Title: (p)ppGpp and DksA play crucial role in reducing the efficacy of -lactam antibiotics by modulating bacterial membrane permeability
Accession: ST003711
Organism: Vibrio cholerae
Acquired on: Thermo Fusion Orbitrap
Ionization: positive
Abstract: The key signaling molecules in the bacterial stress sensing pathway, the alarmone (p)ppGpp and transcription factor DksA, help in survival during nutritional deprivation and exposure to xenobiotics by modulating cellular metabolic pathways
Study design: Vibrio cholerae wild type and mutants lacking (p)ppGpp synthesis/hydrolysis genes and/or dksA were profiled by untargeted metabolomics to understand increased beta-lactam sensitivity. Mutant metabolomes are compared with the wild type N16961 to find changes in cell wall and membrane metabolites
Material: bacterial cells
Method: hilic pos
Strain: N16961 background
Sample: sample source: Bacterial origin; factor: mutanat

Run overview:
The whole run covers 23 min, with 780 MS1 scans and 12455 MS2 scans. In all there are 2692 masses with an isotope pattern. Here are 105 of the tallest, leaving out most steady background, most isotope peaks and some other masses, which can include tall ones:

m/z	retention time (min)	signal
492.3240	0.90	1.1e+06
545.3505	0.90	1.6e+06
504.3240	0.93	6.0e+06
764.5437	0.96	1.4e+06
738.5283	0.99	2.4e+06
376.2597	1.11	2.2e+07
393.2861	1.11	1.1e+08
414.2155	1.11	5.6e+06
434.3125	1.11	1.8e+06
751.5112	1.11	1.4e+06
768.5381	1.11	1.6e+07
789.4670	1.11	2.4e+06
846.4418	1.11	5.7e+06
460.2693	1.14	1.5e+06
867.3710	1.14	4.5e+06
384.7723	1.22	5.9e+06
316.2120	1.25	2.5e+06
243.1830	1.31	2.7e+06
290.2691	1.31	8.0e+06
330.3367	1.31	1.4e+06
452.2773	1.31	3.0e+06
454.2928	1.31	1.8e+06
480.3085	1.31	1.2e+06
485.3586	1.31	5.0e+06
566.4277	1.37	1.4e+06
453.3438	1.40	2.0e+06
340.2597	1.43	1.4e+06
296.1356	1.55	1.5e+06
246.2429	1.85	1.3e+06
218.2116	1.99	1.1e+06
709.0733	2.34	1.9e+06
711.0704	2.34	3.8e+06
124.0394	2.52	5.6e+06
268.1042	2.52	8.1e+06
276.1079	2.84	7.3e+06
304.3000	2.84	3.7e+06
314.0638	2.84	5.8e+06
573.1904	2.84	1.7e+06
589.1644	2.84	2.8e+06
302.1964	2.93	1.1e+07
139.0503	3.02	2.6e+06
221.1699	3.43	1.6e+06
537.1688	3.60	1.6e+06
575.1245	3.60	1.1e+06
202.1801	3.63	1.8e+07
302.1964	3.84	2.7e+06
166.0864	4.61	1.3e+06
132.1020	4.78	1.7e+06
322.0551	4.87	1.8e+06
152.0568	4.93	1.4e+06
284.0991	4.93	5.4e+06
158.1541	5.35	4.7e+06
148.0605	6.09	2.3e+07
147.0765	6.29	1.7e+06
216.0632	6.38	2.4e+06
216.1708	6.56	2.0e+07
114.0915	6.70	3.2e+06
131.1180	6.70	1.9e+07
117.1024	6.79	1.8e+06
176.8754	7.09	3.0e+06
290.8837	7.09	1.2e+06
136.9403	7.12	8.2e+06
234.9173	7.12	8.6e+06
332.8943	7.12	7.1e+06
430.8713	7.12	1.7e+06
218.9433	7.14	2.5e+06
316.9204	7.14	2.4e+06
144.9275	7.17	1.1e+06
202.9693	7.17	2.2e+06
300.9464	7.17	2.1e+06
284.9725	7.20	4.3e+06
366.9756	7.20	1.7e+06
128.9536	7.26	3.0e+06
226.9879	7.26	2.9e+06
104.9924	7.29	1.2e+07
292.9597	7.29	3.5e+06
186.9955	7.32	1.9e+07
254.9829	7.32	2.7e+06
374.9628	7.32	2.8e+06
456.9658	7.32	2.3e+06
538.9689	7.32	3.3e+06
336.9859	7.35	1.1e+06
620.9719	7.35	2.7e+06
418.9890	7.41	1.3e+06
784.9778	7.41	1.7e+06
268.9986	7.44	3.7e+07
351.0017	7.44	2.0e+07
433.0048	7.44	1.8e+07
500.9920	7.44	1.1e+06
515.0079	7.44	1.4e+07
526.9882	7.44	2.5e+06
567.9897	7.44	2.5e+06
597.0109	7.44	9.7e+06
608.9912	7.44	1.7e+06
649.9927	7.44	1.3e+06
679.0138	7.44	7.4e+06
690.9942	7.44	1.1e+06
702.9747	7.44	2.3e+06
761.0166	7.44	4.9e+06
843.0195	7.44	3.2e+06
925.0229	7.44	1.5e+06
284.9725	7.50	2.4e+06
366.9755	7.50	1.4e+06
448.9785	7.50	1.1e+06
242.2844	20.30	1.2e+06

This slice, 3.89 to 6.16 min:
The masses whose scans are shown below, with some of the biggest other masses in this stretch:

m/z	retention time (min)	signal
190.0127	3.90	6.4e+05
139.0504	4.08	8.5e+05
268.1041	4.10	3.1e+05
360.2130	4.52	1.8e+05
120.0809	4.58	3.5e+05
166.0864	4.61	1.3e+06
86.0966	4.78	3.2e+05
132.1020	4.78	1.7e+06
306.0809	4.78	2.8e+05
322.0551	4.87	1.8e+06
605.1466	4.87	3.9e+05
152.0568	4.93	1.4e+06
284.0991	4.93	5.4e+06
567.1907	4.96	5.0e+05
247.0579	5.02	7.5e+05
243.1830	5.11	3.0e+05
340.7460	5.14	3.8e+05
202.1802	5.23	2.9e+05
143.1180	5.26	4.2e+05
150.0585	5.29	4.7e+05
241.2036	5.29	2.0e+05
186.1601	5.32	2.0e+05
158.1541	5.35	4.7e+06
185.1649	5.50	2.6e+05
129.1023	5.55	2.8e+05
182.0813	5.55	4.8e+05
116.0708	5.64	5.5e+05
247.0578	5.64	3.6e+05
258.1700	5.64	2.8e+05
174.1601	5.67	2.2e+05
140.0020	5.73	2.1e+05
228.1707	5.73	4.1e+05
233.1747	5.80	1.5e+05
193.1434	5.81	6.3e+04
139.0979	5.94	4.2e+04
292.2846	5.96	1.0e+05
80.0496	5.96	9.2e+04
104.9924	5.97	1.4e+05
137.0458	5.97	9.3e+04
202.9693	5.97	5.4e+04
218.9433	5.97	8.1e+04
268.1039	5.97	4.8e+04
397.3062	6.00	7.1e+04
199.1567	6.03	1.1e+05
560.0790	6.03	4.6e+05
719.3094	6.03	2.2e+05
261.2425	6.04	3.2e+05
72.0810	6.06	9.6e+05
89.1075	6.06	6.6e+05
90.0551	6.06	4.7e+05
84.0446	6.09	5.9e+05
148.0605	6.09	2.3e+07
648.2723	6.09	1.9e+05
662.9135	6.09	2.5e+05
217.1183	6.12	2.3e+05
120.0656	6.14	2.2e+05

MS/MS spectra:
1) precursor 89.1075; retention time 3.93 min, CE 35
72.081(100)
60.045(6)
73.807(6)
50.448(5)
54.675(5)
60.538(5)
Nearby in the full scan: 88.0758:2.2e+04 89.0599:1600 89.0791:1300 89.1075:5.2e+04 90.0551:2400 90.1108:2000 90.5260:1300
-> Likely formula C4H12N2 ([M+H]+, ion C4H13N2+). Likely class: Organonitrogen compounds.
Fragment ions:
72.081: C4H10N+ loss of NH3
Possible structures for C4H12N2 [M+H]+ (probability):
0.08 Putrescine, NCCCCN
0.05 1,1-Dimethylethylenediamine, CN(C)CCN
0.04 N-Ethylethylenediamine, CCNCCN
0.83 something else

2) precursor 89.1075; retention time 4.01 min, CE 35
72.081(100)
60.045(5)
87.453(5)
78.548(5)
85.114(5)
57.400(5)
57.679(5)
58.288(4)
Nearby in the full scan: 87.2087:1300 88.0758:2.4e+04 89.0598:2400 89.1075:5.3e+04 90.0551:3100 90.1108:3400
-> Likely formula C4H12N2 ([M+H]+, ion C4H13N2+).
Fragment ions:
72.081: C4H10N+ loss of NH3
Possible structures for C4H12N2 [M+H]+ (probability):
0.37 Putrescine, NCCCCN
0.06 1,1-Dimethylethylenediamine, CN(C)CCN
0.04 N-Ethylethylenediamine, CCNCCN
0.53 something else

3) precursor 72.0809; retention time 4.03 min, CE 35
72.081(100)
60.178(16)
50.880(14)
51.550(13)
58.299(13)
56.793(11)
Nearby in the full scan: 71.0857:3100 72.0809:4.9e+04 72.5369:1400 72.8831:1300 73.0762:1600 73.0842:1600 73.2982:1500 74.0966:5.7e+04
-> Elutes with scan 1, and together they fit one molecule, C4H12N2, as [M+H]+ there and [M+H-NH3]+ here. That would make the ion C4H10N+.

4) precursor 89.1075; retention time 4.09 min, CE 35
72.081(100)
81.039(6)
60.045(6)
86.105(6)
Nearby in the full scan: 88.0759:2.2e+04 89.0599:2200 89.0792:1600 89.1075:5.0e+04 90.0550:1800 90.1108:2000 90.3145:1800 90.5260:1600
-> Likely formula C4H12N2 ([M+H]+, ion C4H13N2+).
Fragment ions:
72.081: C4H10N+ loss of NH3

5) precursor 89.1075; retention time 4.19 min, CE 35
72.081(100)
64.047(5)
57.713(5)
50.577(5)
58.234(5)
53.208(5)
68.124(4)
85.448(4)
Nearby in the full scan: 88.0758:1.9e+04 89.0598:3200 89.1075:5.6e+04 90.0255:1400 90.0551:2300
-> Likely formula C4H12N2 ([M+H]+, ion C4H13N2+). Likely class: Organonitrogen compounds. A better scan would help confirm this.
Fragment ions:
72.081: C4H10N+ loss of NH3
Possible structures for C4H12N2 [M+H]+ (probability):
0.33 Putrescine, NCCCCN
0.05 1,1-Dimethylethylenediamine, CN(C)CCN
0.04 N-Ethylethylenediamine, CCNCCN
0.58 something else

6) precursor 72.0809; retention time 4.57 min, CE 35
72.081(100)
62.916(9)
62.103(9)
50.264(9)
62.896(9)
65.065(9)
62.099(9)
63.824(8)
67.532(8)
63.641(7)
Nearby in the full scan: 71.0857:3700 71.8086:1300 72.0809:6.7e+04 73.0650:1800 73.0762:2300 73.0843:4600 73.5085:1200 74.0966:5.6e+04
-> This mass peaks at the same time as that of scan 1, and together they fit one molecule, C4H12N2, as [M+H]+ there and [M+H-NH3]+ here. That would make the ion C4H10N+.

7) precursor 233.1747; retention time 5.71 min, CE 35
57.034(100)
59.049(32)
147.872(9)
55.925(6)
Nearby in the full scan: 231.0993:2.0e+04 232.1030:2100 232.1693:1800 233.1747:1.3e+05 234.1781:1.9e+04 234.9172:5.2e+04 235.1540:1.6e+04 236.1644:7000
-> Composition C12H25O4+; not identified further.
Fragment ions:
57.034: C3H5O+ loss of C9H20O3
59.049: C3H7O+ loss of C9H18O3
Possible structures (probability):
0.06 Tetrapropylene glycol, CC(O)COC(C)COC(C)COC(C)CO as [M+H-H2O]+
0.04 CC=COC(C)COCC(C)OCC(C)O as [M+H]+ (in silico)
0.90 something else

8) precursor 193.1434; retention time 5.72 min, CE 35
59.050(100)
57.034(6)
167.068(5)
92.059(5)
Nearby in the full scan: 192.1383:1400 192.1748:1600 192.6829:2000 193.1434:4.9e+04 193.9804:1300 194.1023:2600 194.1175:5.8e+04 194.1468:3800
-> Likely formula C9H20O4 ([M+H]+, ion C9H21O4+).
Fragment ions:
57.034: C3H5O+
59.050: C3H7O+ loss of C6H14O3

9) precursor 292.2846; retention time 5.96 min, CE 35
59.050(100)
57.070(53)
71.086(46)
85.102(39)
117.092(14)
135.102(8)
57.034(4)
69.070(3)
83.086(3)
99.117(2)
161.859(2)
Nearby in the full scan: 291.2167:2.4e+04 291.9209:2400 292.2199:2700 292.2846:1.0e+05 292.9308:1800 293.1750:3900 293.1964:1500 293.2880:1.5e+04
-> Likely formula C16H34O3 ([M+NH4]+, ion C16H38NO3+).
Fragment ions:
57.070: C4H9+
59.050: C3H7O+
71.086: C5H11+
85.102: C6H13+
117.092: C6H13O2+
135.102: C6H15O3+ loss of C10H23N

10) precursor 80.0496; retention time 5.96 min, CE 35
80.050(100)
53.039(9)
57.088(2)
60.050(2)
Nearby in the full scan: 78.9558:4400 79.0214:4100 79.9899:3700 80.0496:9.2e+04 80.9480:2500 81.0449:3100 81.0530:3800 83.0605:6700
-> Composition C5H6N+; not identified further.
Fragment ions:
53.039: C4H5+ loss of HCN
80.050: precursor

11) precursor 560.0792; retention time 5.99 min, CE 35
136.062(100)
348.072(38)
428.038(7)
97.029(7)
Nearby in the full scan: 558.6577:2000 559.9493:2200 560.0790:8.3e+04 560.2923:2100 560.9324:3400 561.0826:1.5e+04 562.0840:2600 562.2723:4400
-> [M+H]+ of C15H23N5O14P2: Adenosine 5'-diphosphoribose, Nc1ncnc2c1ncn2C1OC(COP(=O)(O)OP(=O)(O)OCC(O)C(O)C(O)C=O)C(O)C1O, or an isomer much like it.
Fragment ions:
97.029: C5H5O2+
136.062: C5H6N5+
428.038: C10H16N5O10P2+ loss of C5H8O4
Possible structures for C15H23N5O14P2 [M+H]+ (probability):
0.13 Adenosine 5'-diphosphoribose, Nc1ncnc2c1ncn2C1OC(COP(=O)(O)OP(=O)(O)OCC2OC(O)C(O)C2O)C(O)C1O
0.87 something else

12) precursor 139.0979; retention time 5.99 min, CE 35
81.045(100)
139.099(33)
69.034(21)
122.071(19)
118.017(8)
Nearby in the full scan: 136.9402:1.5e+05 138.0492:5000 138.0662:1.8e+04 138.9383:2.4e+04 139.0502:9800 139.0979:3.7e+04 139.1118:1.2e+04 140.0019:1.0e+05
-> Composition C6H11N4+; not identified further.
Fragment ions:
81.045: C4H5N2+ loss of C2H6N2
122.071: C6H8N3+ loss of NH3
139.099: precursor

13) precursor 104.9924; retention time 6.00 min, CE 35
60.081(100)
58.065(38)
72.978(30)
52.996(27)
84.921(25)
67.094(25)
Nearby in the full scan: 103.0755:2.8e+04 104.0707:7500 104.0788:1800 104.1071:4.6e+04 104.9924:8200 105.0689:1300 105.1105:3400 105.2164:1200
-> Unassigned.

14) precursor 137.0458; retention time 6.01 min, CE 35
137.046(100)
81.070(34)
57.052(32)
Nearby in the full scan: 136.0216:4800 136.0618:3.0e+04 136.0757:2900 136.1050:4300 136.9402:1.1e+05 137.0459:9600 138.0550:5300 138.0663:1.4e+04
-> Composition C5H5N4O+; not identified further. A better scan would help confirm this. The spectrum may be mixed.

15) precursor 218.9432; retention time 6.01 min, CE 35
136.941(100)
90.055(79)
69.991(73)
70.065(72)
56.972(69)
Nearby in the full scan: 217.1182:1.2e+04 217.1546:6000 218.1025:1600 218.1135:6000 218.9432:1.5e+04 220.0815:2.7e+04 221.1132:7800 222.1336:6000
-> Likely inorganic or metal-containing ion. A better scan would help confirm this.

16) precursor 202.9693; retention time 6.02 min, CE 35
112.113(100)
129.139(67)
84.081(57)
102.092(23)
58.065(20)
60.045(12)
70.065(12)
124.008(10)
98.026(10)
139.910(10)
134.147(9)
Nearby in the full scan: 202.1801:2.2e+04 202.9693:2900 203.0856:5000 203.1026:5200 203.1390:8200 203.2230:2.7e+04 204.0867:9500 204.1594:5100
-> No confident match or formula. The spectrum may be mixed.

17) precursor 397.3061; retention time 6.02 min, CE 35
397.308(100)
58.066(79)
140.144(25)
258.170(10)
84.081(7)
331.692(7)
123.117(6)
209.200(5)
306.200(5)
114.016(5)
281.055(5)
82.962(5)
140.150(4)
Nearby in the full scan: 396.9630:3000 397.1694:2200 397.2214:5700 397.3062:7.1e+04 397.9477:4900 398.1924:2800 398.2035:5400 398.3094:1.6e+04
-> Likely formula C22H40N2O4 ([M+H]+, ion C22H41N2O4+). Likely class: Fatty Acyls.
Fragment ions:
58.066: C3H8N+
84.081: C5H10N+
123.117: C9H15+
140.144: C9H18N+
397.308: precursor
Possible structures for C22H40N2O4 [M+H]+ (probability):
0.22 bis(2,2,6,6-tetramethylpiperidin-4-yl) butanedioate, CC1(C)CC(OC(=O)CCC(=O)OC2CC(C)(C)NC(C)(C)C2)CC(C)(C)N1
0.07 CC(C(=O)OC1CC(C)(C)NC(C)(C)C1)C(=O)OC1CC(C)(C)NC(C)(C)C1
0.04 CC1(C)CC(OC(=O)C(CC(=O)O)C2CC(C)(C)NC(C)(C)C2)CC(C)(C)N1
0.67 something else

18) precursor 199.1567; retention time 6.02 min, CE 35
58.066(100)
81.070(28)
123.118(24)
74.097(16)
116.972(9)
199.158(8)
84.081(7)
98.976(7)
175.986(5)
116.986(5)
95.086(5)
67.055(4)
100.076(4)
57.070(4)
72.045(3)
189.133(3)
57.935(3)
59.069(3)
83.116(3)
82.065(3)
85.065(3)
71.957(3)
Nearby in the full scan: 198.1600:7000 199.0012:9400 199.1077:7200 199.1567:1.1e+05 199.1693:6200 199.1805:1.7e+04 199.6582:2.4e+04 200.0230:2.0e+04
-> Likely multiply charged ion. This ion alone may not settle the call.

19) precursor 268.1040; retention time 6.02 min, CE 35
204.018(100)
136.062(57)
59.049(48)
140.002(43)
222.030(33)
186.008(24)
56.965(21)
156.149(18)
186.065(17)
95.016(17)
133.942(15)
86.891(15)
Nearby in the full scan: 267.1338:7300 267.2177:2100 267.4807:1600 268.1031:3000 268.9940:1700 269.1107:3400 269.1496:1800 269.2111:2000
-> Neutral losses: C5H8O4 to 136.062. The spectrum may be mixed.

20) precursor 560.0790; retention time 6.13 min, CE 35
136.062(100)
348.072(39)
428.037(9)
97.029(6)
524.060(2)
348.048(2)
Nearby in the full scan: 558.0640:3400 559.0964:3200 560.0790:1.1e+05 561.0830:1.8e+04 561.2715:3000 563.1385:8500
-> [M+H]+ of C15H23N5O14P2: Adenosine 5'-diphosphoribose, Nc1ncnc2c1ncn2C1OC(COP(=O)(O)OP(=O)(O)OCC(O)C(O)C(O)C=O)C(O)C1O, or an isomer much like it.
Fragment ions:
97.029: C5H5O2+
136.062: C5H6N5+
Possible structures for C15H23N5O14P2 [M+H]+ (probability):
0.13 Adenosine 5'-diphosphoribose, Nc1ncnc2c1ncn2C1OC(COP(=O)(O)OP(=O)(O)OCC2OC(O)C(O)C2O)C(O)C1O
0.87 something else

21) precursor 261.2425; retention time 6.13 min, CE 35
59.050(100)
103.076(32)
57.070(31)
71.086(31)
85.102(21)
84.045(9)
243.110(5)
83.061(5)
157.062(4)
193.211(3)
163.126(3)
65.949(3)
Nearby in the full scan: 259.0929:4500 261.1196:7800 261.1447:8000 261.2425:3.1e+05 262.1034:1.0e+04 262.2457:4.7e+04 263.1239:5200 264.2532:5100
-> Likely formula C15H32O3 ([M+H]+, ion C15H33O3+).
Fragment ions:
57.070: C4H9+
59.050: C3H7O+
71.086: C5H11+ loss of C10H22O3
85.102: C6H13+ loss of C9H20O3
103.076: C5H11O2+ loss of C10H22O
Possible structures for C15H32O3 [M+H]+ (probability):
0.45 1-[2-(2-methoxyethoxy)ethoxy]decane, CCCCCCCCCCOCCOCCOC
0.55 something else

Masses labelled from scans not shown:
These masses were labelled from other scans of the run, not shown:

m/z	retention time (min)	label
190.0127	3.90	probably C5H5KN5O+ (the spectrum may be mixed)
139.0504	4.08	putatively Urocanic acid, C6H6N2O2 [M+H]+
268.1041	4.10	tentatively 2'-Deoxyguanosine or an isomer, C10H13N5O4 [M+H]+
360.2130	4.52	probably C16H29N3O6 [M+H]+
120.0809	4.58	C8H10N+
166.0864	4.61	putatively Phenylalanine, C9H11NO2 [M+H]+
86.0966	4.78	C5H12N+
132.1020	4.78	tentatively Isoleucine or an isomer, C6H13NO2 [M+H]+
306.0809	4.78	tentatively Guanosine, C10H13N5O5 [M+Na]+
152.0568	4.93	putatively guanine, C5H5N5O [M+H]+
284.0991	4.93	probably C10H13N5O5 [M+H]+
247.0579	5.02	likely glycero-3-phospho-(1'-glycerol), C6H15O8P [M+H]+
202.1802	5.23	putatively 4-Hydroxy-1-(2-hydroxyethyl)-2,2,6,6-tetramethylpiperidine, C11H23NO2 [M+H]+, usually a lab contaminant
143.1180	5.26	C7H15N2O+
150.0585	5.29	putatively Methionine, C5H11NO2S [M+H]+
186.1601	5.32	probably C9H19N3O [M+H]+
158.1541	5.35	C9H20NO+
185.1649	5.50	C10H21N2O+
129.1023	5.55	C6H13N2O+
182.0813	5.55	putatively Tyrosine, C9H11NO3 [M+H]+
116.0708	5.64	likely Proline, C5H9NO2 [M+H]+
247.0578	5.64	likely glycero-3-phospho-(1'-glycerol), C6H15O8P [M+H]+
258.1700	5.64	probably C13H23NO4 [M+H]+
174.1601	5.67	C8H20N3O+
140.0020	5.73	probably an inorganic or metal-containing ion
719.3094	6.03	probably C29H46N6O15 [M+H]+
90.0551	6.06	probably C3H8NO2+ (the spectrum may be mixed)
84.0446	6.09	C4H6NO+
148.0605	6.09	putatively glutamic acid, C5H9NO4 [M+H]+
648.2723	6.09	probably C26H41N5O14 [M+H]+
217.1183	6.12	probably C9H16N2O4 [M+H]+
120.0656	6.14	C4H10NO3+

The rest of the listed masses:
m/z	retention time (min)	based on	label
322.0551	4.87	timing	probably [M+K]+ of the molecule that gives 306.0809 (tentatively Guanosine)
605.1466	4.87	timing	probably [2M+K]+ of the molecule that gives 306.0809 (tentatively Guanosine)
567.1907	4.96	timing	probably [2M+H]+ of the molecule that gives 284.0991 (C10H13N5O5)
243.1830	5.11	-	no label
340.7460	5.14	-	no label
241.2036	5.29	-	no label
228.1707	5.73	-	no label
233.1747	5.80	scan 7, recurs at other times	C12H25O4+ (perhaps background, or a peak's tail)
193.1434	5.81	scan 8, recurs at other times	probably C9H20O4 [M+H]+ (perhaps background, or a peak's tail)
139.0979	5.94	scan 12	C6H11N4+
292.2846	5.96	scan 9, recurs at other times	probably C16H34O3 [M+NH4]+ (perhaps background, or a peak's tail)
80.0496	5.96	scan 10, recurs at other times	C5H6N+ (perhaps background, or a peak's tail)
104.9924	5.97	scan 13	no label
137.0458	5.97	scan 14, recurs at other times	probably C5H5N4O+ (the spectrum may be mixed) (perhaps background, or a peak's tail)
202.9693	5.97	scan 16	no label
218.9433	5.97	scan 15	probably an inorganic or metal-containing ion
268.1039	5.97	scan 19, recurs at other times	no label (perhaps background, or a peak's tail)
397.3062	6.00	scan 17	probably C22H40N2O4 [M+H]+
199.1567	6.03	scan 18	probably a multiply charged ion
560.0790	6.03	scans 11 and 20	Adenosine 5'-diphosphoribose or an isomer, C15H23N5O14P2 [M+H]+
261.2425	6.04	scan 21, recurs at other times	probably C15H32O3 [M+H]+ (perhaps background, or a peak's tail)
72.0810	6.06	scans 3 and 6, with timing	probably [M+H-NH3]+ of the molecule that gives 89.1075 (C4H12N2)
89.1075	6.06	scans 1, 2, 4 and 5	probably C4H12N2 [M+H]+
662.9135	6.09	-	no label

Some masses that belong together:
- At 4.78 min, 3 masses probably come from one molecule, tentatively Guanosine (C10H13N5O5): 306.0809 [M+Na]+, 322.0551 [M+K]+ and 605.1466 [2M+K]+.
- At 4.93 min, 2 masses probably come from one molecule, C10H13N5O5: 284.0991 [M+H]+ and 567.1907 [2M+H]+.
- At 6.06 min, 2 masses probably come from one molecule, C4H12N2: 89.1075 [M+H]+ and 72.0810 [M+H-NH3]+.